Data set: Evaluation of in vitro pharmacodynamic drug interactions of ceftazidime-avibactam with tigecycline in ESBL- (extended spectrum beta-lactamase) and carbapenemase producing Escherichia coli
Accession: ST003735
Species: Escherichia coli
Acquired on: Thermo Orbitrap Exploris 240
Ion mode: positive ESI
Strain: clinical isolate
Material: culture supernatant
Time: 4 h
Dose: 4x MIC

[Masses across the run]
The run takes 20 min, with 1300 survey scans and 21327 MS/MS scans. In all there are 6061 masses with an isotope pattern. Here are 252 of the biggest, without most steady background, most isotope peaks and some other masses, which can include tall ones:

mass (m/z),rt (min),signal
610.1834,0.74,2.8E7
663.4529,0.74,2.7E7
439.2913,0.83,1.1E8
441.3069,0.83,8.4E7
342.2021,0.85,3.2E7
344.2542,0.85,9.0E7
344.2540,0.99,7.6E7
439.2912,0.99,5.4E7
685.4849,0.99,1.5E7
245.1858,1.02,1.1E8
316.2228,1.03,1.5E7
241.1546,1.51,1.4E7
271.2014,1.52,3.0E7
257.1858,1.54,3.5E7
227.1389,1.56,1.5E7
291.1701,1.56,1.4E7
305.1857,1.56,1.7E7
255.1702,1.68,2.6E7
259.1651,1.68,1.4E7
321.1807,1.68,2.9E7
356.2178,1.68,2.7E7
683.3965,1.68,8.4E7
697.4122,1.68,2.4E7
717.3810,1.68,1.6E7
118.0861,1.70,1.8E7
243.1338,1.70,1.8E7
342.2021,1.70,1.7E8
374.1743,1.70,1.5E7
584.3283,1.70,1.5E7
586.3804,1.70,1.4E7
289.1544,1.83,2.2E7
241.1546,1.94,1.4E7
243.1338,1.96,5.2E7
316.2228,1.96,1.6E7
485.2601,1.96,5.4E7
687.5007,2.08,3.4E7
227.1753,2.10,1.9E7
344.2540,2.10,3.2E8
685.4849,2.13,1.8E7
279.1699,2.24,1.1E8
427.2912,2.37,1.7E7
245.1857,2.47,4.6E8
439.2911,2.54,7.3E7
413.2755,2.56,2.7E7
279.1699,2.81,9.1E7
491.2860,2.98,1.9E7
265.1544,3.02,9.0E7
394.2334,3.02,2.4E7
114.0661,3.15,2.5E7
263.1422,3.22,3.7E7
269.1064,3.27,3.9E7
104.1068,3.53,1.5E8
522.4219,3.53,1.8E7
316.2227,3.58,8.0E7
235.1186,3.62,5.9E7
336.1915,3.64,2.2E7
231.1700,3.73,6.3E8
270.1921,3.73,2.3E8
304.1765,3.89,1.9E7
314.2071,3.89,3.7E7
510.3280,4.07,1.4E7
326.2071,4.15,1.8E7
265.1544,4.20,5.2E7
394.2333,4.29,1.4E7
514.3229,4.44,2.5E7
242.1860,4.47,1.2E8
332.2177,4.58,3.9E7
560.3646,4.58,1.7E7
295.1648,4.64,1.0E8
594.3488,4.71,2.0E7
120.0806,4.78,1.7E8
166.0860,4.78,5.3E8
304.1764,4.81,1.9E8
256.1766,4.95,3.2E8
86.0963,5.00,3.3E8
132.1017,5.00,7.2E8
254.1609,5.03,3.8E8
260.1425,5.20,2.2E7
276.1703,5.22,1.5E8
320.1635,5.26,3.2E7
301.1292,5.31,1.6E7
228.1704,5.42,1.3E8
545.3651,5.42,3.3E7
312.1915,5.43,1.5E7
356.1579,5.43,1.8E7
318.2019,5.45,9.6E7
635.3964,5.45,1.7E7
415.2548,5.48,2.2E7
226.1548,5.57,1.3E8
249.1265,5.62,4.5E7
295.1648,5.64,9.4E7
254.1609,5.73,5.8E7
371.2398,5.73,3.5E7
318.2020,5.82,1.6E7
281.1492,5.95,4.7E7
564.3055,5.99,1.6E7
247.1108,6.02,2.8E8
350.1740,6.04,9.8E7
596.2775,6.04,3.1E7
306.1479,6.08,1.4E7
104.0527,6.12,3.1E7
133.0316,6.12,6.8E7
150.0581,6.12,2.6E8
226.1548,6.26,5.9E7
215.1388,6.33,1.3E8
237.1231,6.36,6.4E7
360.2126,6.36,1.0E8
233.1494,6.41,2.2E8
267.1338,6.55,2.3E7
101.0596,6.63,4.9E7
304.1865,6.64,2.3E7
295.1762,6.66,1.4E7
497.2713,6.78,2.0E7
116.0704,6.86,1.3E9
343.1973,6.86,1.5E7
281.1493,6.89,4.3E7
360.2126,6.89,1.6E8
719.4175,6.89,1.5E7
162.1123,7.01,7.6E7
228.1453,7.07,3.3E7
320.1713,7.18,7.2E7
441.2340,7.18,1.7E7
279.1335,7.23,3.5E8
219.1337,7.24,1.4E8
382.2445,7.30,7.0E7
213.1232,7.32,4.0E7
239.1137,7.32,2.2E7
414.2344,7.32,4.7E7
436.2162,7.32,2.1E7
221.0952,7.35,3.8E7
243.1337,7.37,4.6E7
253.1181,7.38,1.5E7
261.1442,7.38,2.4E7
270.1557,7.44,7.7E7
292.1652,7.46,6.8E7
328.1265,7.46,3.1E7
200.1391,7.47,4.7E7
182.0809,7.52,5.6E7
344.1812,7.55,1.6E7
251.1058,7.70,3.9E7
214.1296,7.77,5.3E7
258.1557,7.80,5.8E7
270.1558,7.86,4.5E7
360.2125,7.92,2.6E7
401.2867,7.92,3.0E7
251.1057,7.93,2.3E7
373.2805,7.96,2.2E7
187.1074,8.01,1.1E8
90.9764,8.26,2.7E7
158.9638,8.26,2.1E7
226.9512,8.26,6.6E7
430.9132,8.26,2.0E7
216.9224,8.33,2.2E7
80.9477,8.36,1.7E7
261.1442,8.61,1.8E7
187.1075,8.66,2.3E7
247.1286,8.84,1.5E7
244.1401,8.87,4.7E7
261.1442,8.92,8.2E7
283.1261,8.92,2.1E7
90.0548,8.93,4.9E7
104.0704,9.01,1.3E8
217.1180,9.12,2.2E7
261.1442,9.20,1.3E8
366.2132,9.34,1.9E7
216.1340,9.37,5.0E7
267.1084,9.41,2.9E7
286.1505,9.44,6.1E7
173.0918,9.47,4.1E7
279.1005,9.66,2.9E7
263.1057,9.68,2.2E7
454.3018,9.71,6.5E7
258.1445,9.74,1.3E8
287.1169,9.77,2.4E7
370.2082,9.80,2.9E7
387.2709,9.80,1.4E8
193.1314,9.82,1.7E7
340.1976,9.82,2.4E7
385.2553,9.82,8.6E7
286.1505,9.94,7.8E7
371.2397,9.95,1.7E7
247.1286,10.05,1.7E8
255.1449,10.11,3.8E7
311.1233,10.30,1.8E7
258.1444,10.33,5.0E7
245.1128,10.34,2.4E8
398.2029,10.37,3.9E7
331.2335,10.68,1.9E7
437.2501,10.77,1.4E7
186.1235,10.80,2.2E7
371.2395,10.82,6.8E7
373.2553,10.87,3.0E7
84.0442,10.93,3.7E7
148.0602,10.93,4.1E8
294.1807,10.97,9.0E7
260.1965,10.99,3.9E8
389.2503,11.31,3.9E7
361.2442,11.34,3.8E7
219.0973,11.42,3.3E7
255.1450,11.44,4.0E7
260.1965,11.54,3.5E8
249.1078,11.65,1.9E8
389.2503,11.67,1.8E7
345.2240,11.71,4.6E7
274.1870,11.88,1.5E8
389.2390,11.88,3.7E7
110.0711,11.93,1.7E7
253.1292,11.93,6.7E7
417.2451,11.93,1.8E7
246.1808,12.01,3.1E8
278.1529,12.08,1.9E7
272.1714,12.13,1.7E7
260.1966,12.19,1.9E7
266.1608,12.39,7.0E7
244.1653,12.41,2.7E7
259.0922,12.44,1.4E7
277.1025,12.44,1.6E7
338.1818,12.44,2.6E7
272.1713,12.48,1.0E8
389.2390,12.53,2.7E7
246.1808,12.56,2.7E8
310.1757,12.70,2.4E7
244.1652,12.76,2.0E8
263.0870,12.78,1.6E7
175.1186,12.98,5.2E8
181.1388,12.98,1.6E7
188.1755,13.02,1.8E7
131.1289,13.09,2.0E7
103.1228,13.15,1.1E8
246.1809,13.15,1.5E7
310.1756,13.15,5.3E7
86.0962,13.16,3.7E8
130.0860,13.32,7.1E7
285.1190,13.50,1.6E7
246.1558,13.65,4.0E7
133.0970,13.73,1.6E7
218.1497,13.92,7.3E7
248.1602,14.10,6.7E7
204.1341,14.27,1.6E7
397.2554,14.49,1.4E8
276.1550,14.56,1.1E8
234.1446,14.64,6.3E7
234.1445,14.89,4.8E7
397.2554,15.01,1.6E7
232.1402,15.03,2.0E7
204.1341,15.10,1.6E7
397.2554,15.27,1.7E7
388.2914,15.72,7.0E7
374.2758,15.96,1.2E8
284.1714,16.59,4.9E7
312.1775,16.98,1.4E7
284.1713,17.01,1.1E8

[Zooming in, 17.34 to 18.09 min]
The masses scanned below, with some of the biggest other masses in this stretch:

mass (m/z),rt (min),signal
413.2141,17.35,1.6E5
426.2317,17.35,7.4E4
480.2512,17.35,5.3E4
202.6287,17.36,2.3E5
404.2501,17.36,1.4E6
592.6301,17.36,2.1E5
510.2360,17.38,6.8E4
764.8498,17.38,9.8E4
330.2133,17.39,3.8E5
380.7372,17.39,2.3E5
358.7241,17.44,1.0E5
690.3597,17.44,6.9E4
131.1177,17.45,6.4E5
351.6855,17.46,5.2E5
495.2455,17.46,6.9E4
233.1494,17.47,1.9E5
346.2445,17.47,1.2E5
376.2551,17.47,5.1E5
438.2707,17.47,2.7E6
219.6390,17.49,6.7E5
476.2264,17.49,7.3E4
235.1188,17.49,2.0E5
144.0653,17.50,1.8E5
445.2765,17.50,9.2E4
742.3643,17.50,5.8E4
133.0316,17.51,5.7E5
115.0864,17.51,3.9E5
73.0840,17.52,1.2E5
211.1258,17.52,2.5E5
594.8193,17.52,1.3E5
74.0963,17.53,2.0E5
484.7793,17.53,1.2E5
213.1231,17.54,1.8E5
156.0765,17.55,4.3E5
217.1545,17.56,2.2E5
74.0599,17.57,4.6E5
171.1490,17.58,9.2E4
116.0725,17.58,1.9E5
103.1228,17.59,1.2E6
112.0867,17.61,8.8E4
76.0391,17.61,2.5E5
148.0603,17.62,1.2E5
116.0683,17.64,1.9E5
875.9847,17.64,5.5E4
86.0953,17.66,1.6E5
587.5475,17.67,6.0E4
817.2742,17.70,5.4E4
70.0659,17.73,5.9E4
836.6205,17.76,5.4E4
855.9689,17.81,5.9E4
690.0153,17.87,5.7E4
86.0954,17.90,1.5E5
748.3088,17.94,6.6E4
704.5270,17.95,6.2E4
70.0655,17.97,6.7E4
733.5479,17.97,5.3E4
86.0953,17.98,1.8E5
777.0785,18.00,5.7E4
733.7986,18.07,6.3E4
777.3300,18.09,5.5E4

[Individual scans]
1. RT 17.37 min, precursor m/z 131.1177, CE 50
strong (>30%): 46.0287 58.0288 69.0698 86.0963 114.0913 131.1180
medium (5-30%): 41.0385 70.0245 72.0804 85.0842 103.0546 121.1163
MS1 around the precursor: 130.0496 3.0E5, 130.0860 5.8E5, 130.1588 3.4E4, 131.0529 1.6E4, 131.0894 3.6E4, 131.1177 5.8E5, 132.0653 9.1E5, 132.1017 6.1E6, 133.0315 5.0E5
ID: The ion is C6H15N2O+. (p = 1.00). Likely class: Carboxylic acids and derivatives.
Fragment ions: 41.0385 = C3H5+ (loss of C3H10N2O); 46.0287 = CH4NO+ (loss of C5H11N); 58.0288 = C2H4NO+ (loss of C4H11N); 69.0698 = C5H9+ (loss of CH6N2O); 72.0804 = C4H10N+ (loss of C2H5NO); 86.0963 = C5H12N+ (loss of CH3NO); 114.0913 = C6H12NO+ (loss of NH3); 131.1180 = C6H15N2O+ (precursor)

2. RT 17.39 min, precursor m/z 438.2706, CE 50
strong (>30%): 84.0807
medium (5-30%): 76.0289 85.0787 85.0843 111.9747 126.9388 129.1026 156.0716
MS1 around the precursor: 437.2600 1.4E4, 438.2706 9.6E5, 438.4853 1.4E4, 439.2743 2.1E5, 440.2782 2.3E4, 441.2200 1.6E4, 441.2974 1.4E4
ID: C21H36N5O5+; most likely C21H35N5O5 as [M+H]+. No structure assigned. A better scan would help confirm this. (p = 0.93).
Ranked candidates for C21H35N5O5 [M+H]+: Lysyl-tyrosyl-lysine acetate, NCCCCC(N)C(=O)NC(Cc1ccc(O)cc1)C(=O)NC(CCCCN)C(=O)O, p=25%; Lys-Lys-Tyr, NCCCCC(N)C(=O)NC(CCCCN)C(=O)NC(Cc1ccc(O)cc1)C(=O)O, p=22%; none of these, p=53%
Fragment ions: 84.0807 = C5H10N+; 129.1026 = C6H13N2O+

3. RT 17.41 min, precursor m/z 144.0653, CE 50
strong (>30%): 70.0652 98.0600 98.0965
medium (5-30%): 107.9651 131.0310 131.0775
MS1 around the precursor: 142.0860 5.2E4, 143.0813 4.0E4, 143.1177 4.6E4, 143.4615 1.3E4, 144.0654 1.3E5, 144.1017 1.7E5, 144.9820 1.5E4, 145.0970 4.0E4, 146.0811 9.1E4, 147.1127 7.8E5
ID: C6H10NO3+; most likely C6H9NO3 as [M+H]+. No structure assigned. Some main peaks are unassigned, so the spectrum may be mixed. The spectrum may be mixed.

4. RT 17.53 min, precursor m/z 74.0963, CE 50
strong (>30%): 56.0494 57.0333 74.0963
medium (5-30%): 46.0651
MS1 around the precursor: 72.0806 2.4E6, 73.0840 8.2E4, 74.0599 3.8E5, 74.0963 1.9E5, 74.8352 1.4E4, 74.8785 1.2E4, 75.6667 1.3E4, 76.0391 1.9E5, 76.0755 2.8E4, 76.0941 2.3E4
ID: C4H12N+; most likely C4H11N as [M+H]+. No structure assigned. The spectrum may be mixed.

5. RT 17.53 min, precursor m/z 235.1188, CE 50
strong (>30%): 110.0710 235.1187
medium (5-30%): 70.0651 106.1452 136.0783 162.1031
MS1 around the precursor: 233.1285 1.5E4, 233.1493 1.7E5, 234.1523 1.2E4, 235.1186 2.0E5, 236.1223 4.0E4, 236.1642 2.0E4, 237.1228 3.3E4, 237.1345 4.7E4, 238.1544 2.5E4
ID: Likely Cyclo(his-pro), O=C1C(Cc2cnc[nH]2)N=C(O)C2CCCN12 (C11H14N4O2, [M+H]+). (p = 0.79). Likely class: Carboxylic acids and derivatives.
Ranked candidates for C11H14N4O2 [M+H]+: Cyclo(his-pro), O=C1C(Cc2cnc[nH]2)N=C(O)C2CCCN12, p=79%; none of these, p=21%
Fragment ions: 70.0651 = C4H8N+ pyrrolinium (proline/pyrrolidine immonium); 110.0710 = C5H8N3+ histidine immonium; 162.1031 = C9H12N3+ (loss of C2H3NO2); 235.1187 = C11H15N4O2+ (precursor)

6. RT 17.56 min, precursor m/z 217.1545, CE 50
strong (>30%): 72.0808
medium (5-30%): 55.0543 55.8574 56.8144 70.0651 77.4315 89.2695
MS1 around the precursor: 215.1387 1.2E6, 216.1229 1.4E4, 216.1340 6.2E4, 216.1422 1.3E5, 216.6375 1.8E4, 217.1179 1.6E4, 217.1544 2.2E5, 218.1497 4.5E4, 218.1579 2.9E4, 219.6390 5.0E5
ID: C10H21N2O3+; most likely C10H20N2O3 as [M+H]+. No structure assigned. (p = 0.97). Likely class: Carboxylic acids and derivatives.
Ranked candidates for C10H20N2O3 [M+H]+: Valylvaline, CC(C)C(N)C(=O)NC(C(=O)O)C(C)C, p=15%; none of these, p=85%
Fragment ions: 55.0543 = C4H7+; 70.0651 = C4H8N+; 72.0808 = C4H10N+

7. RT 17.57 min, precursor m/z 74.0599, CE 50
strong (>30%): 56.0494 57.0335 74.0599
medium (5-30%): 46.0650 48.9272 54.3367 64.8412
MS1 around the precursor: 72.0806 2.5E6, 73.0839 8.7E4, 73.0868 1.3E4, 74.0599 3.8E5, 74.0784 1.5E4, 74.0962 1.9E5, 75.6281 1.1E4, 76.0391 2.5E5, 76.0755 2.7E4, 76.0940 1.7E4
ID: C3H8NO+; most likely C3H7NO as [M+H]+. No structure assigned. (p = 0.89).
Ranked candidates for C3H7NO [M+H]+: Aminoacetone, CC(=O)CN, p=39%; Propanamide, CCC(N)=O, p=9%; 2-aminoprop-2-en-1-ol, C=C(N)CO, p=3%; none of these, p=49%
Fragment ions: 46.0650 = C2H8N+ (loss of CO); 56.0494 = C3H6N+ (loss of H2O); 57.0335 = C3H5O+ (loss of NH3); 74.0599 = C3H8NO+ (precursor)

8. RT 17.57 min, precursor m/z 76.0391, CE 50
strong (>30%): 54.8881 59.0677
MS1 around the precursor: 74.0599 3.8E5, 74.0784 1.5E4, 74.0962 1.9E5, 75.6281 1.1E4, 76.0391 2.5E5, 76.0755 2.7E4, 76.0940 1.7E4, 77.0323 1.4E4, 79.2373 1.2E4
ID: Ion formula probably C2H6NO2+. A better scan would help confirm this. Some main peaks are unassigned, so the spectrum may be mixed.

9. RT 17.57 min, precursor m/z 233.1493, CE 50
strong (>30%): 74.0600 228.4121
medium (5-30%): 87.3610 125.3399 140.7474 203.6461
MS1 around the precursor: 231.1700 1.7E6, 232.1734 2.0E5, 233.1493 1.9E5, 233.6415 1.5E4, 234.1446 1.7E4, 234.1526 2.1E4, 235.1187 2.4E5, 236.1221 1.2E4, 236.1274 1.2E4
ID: The ion is C10H21N2O4+. A better scan would help confirm this. Some main peaks are unassigned, so the spectrum may be mixed.

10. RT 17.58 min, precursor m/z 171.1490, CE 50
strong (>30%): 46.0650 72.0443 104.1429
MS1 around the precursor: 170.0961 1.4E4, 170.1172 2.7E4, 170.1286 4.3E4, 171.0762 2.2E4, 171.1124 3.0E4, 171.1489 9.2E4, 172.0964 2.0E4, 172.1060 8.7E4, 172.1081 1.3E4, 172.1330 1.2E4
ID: C9H19N2O+; most likely C9H18N2O as [M+H]+. No structure assigned. (p = 0.90).
Fragment ions: 46.0650 = C2H8N+; 72.0443 = C3H6NO+ (loss of C6H13N)

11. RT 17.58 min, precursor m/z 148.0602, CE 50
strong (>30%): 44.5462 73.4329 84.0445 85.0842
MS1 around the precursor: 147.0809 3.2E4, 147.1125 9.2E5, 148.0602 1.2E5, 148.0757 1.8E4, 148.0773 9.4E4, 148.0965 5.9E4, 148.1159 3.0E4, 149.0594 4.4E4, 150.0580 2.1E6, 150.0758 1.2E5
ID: The ion is C5H10NO4+. A better scan would help confirm this. Some main peaks are unassigned, so the spectrum may be mixed. The spectrum may be mixed.

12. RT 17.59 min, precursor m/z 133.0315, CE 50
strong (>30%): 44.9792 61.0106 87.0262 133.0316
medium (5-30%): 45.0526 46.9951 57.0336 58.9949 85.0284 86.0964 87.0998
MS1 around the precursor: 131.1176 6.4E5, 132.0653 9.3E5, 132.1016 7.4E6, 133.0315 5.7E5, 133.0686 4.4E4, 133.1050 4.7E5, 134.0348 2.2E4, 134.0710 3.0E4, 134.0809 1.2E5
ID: C5H9O2S+; most likely C5H8O2S as [M+H]+. No structure assigned. (p = 0.72) The spectrum may be mixed.
Ranked candidates for C5H8O2S [M+H]+: 3-methylsulfanyloxolan-2-one, CSC1CCOC1=O, p=19%; none of these, p=81%
Fragment ions: 44.9792 = CHS+ (loss of C4H8O2); 46.9951 = CH3S+ (loss of C4H6O2); 57.0336 = C3H5O+ (loss of C2H4OS); 58.9949 = C2H3S+ (loss of C3H6O2); 61.0106 = C2H5S+ (loss of C3H4O2); 85.0284 = C4H5O2+ (loss of CH4S); 87.0262 = C4H7S+ (loss of CH2O2); 133.0316 = C5H9O2S+ (precursor)

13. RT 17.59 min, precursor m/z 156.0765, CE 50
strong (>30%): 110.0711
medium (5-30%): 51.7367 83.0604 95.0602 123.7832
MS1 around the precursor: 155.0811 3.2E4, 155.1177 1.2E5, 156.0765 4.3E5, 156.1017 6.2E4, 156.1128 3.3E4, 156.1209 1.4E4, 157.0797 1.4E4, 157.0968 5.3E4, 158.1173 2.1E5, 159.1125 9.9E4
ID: [M+H]+ of C6H9N3O2; a weak lead is histidine, NC(Cc1c[nH]cn1)C(=O)O or something close to it. (p = 0.56). Likely class: Carboxylic acids and derivatives.
Ranked candidates for C6H9N3O2 [M+H]+: histidine, NC(Cc1c[nH]cn1)C(=O)O, p=47%; none of these, p=53%
Fragment ions: 83.0604 = C4H7N2+ (loss of C2H3NO2); 95.0602 = C5H7N2+ (loss of CH3NO2); 110.0711 = C5H8N3+ (loss of CH2O2)

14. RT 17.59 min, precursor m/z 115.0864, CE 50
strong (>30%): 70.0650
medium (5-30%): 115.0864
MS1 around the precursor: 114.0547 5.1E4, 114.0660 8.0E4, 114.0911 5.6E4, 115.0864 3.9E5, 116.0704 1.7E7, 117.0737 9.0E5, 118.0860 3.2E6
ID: C5H11N2O+; most likely C5H10N2O as [M+H]+. No structure assigned. (p = 0.92).
Ranked candidates: 3-aminopiperidin-2-one, NC1CCCNC1=O as [M+H]+, p=12%; Ornithine, NCCCC(N)C(=O)O as [M+H-H2O]+, p=12%; prolinamide, NC(=O)C1CCCN1 as [M+H]+, p=11%; none of these, p=65%
Fragment ions: 70.0650 = C4H8N+ (loss of CH3NO); 115.0864 = C5H11N2O+ (precursor)

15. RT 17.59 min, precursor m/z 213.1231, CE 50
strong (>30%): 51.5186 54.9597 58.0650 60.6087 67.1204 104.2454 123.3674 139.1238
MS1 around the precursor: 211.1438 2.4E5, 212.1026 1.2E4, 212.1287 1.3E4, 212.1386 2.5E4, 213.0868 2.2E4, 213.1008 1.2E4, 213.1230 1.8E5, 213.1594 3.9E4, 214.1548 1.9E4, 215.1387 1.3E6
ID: The ion is C10H17N2O3+. A better scan would help confirm this. Some main peaks are unassigned, so the spectrum may be mixed.

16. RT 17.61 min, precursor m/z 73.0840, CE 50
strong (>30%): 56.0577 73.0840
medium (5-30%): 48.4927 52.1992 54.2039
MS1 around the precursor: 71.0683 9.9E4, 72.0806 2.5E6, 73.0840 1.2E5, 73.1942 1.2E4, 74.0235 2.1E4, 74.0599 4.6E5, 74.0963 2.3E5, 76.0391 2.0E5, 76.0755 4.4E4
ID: The ion is C4H10N+. What was isolated is the M+1 isotope of that ion.

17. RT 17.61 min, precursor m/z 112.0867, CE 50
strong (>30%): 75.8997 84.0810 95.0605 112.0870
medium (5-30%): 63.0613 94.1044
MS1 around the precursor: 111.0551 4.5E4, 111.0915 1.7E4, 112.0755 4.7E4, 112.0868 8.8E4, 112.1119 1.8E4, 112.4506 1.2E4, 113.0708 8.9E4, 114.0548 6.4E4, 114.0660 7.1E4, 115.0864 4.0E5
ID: C5H10N3+; most likely C5H9N3 as [M+H]+. No structure assigned.

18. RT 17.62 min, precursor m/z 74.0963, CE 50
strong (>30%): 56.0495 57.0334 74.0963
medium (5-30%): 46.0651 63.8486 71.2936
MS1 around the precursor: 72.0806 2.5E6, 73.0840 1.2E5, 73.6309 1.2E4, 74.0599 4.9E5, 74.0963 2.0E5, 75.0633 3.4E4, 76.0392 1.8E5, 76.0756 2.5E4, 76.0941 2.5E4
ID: C4H12N+; most likely C4H11N as [M+H]+. No structure assigned. The spectrum may be mixed.

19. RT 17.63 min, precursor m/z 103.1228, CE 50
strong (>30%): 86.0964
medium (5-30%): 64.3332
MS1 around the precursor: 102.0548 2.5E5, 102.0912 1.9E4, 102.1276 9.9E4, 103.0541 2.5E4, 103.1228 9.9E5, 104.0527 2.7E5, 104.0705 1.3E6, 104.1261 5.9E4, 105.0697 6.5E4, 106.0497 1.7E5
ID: C5H15N2+; most likely C5H14N2 as [M+H]+. No structure assigned. (p = 0.92). Likely class: Organonitrogen compounds. A better scan would help confirm this.
Ranked candidates for C5H14N2 [M+H]+: Cadaverine, NCCCCCN, p=46%; none of these, p=54%
Fragment ions: 86.0964 = C5H12N+ (loss of NH3)

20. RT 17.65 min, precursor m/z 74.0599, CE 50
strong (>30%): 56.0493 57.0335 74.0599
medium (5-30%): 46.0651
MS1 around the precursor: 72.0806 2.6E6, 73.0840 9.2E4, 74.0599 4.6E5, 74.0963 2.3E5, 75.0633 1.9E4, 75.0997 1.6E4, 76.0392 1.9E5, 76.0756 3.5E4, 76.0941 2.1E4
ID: C3H8NO+; most likely C3H7NO as [M+H]+. No structure assigned. (p = 0.89).
Ranked candidates for C3H7NO [M+H]+: Aminoacetone, CC(=O)CN, p=39%; Propanamide, CCC(N)=O, p=9%; 2-aminoprop-2-en-1-ol, C=C(N)CO, p=3%; none of these, p=49%
Fragment ions: 46.0651 = C2H8N+ (loss of CO); 56.0493 = C3H6N+ (loss of H2O); 57.0335 = C3H5O+ (loss of NH3); 74.0599 = C3H8NO+ (precursor)

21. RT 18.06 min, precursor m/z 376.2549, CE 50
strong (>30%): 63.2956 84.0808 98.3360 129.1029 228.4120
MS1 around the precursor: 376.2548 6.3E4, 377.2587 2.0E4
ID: C16H34N5O5+; most likely C16H33N5O5 as [M+H]+. No structure assigned. Some main peaks are unassigned, so the spectrum may be mixed.

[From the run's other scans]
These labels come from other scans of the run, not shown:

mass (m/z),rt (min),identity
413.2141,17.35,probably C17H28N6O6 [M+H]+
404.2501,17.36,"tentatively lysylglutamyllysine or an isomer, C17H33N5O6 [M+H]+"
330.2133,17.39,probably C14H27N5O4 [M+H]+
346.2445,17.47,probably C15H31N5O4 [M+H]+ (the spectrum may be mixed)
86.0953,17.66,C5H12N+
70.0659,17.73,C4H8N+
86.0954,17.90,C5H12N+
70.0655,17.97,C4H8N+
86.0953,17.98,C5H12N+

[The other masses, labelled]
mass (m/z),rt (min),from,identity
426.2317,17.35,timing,probably [M+Na]+ of the molecule that gives 404.2501 (tentatively lysylglutamyllysine or an isomer)
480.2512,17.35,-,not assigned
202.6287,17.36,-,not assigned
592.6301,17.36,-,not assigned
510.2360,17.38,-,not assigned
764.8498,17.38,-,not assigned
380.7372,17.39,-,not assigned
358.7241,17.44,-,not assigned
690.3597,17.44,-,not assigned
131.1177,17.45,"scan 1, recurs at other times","C6H15N2O+ (perhaps background, or a peak's tail)"
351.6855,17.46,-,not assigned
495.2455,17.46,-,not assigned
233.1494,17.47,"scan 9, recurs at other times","probably C10H21N2O4+ (the spectrum may be mixed) (perhaps background, or a peak's tail)"
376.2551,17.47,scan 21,probably C16H33N5O5 [M+H]+ (the spectrum may be mixed)
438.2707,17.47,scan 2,probably C21H35N5O5 [M+H]+
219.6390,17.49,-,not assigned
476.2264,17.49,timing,probably [M+K]+ of the molecule that gives 438.2707 (C21H35N5O5)
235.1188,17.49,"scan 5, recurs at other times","likely Cyclo(his-pro), C11H14N4O2 [M+H]+ (perhaps background, or a peak's tail)"
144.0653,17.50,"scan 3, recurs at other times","probably C6H9NO3 [M+H]+ (the spectrum may be mixed) (perhaps background, or a peak's tail)"
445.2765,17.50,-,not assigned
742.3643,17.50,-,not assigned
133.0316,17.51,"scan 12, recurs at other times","probably C5H8O2S [M+H]+ (the spectrum may be mixed) (perhaps background, or a peak's tail)"
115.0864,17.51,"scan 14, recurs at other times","probably C5H10N2O [M+H]+ (perhaps background, or a peak's tail)"
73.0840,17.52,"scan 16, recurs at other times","perhaps an isotope peak of C4H10N+ (perhaps background, or a peak's tail)"
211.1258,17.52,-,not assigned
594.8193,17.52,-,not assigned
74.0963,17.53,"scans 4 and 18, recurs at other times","probably C4H11N [M+H]+ (the spectrum may be mixed) (perhaps background, or a peak's tail)"
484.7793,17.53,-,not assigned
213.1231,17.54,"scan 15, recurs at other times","probably C10H17N2O3+ (the spectrum may be mixed) (perhaps background, or a peak's tail)"
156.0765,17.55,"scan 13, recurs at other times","tentatively histidine or an isomer, C6H9N3O2 [M+H]+ (perhaps background, or a peak's tail)"
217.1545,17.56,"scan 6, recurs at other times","probably C10H20N2O3 [M+H]+ (perhaps background, or a peak's tail)"
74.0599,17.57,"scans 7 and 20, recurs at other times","probably C3H7NO [M+H]+ (perhaps background, or a peak's tail)"
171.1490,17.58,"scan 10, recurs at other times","probably C9H18N2O [M+H]+ (perhaps background, or a peak's tail)"
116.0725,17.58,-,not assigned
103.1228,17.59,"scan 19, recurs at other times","probably C5H14N2 [M+H]+ (perhaps background, or a peak's tail)"
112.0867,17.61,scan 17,probably C5H9N3 [M+H]+
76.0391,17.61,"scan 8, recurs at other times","tentatively C2H6NO2+ (the spectrum may be mixed) (perhaps background, or a peak's tail)"
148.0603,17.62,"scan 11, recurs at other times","probably C5H10NO4+ (the spectrum may be mixed) (perhaps background, or a peak's tail)"
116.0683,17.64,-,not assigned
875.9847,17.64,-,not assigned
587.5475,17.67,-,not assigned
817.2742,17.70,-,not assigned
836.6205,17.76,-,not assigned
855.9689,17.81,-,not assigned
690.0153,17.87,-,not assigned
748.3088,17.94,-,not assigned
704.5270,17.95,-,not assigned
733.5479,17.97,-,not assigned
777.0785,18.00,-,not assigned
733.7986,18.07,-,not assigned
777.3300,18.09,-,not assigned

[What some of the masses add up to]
- At 17.36 min, 2 masses probably come from one molecule, tentatively lysylglutamyllysine or an isomer (C17H33N5O6): 404.2501 [M+H]+ and 426.2317 [M+Na]+.
- At 17.47 min, 2 masses probably come from one molecule, C21H35N5O5: 438.2707 [M+H]+ and 476.2264 [M+K]+.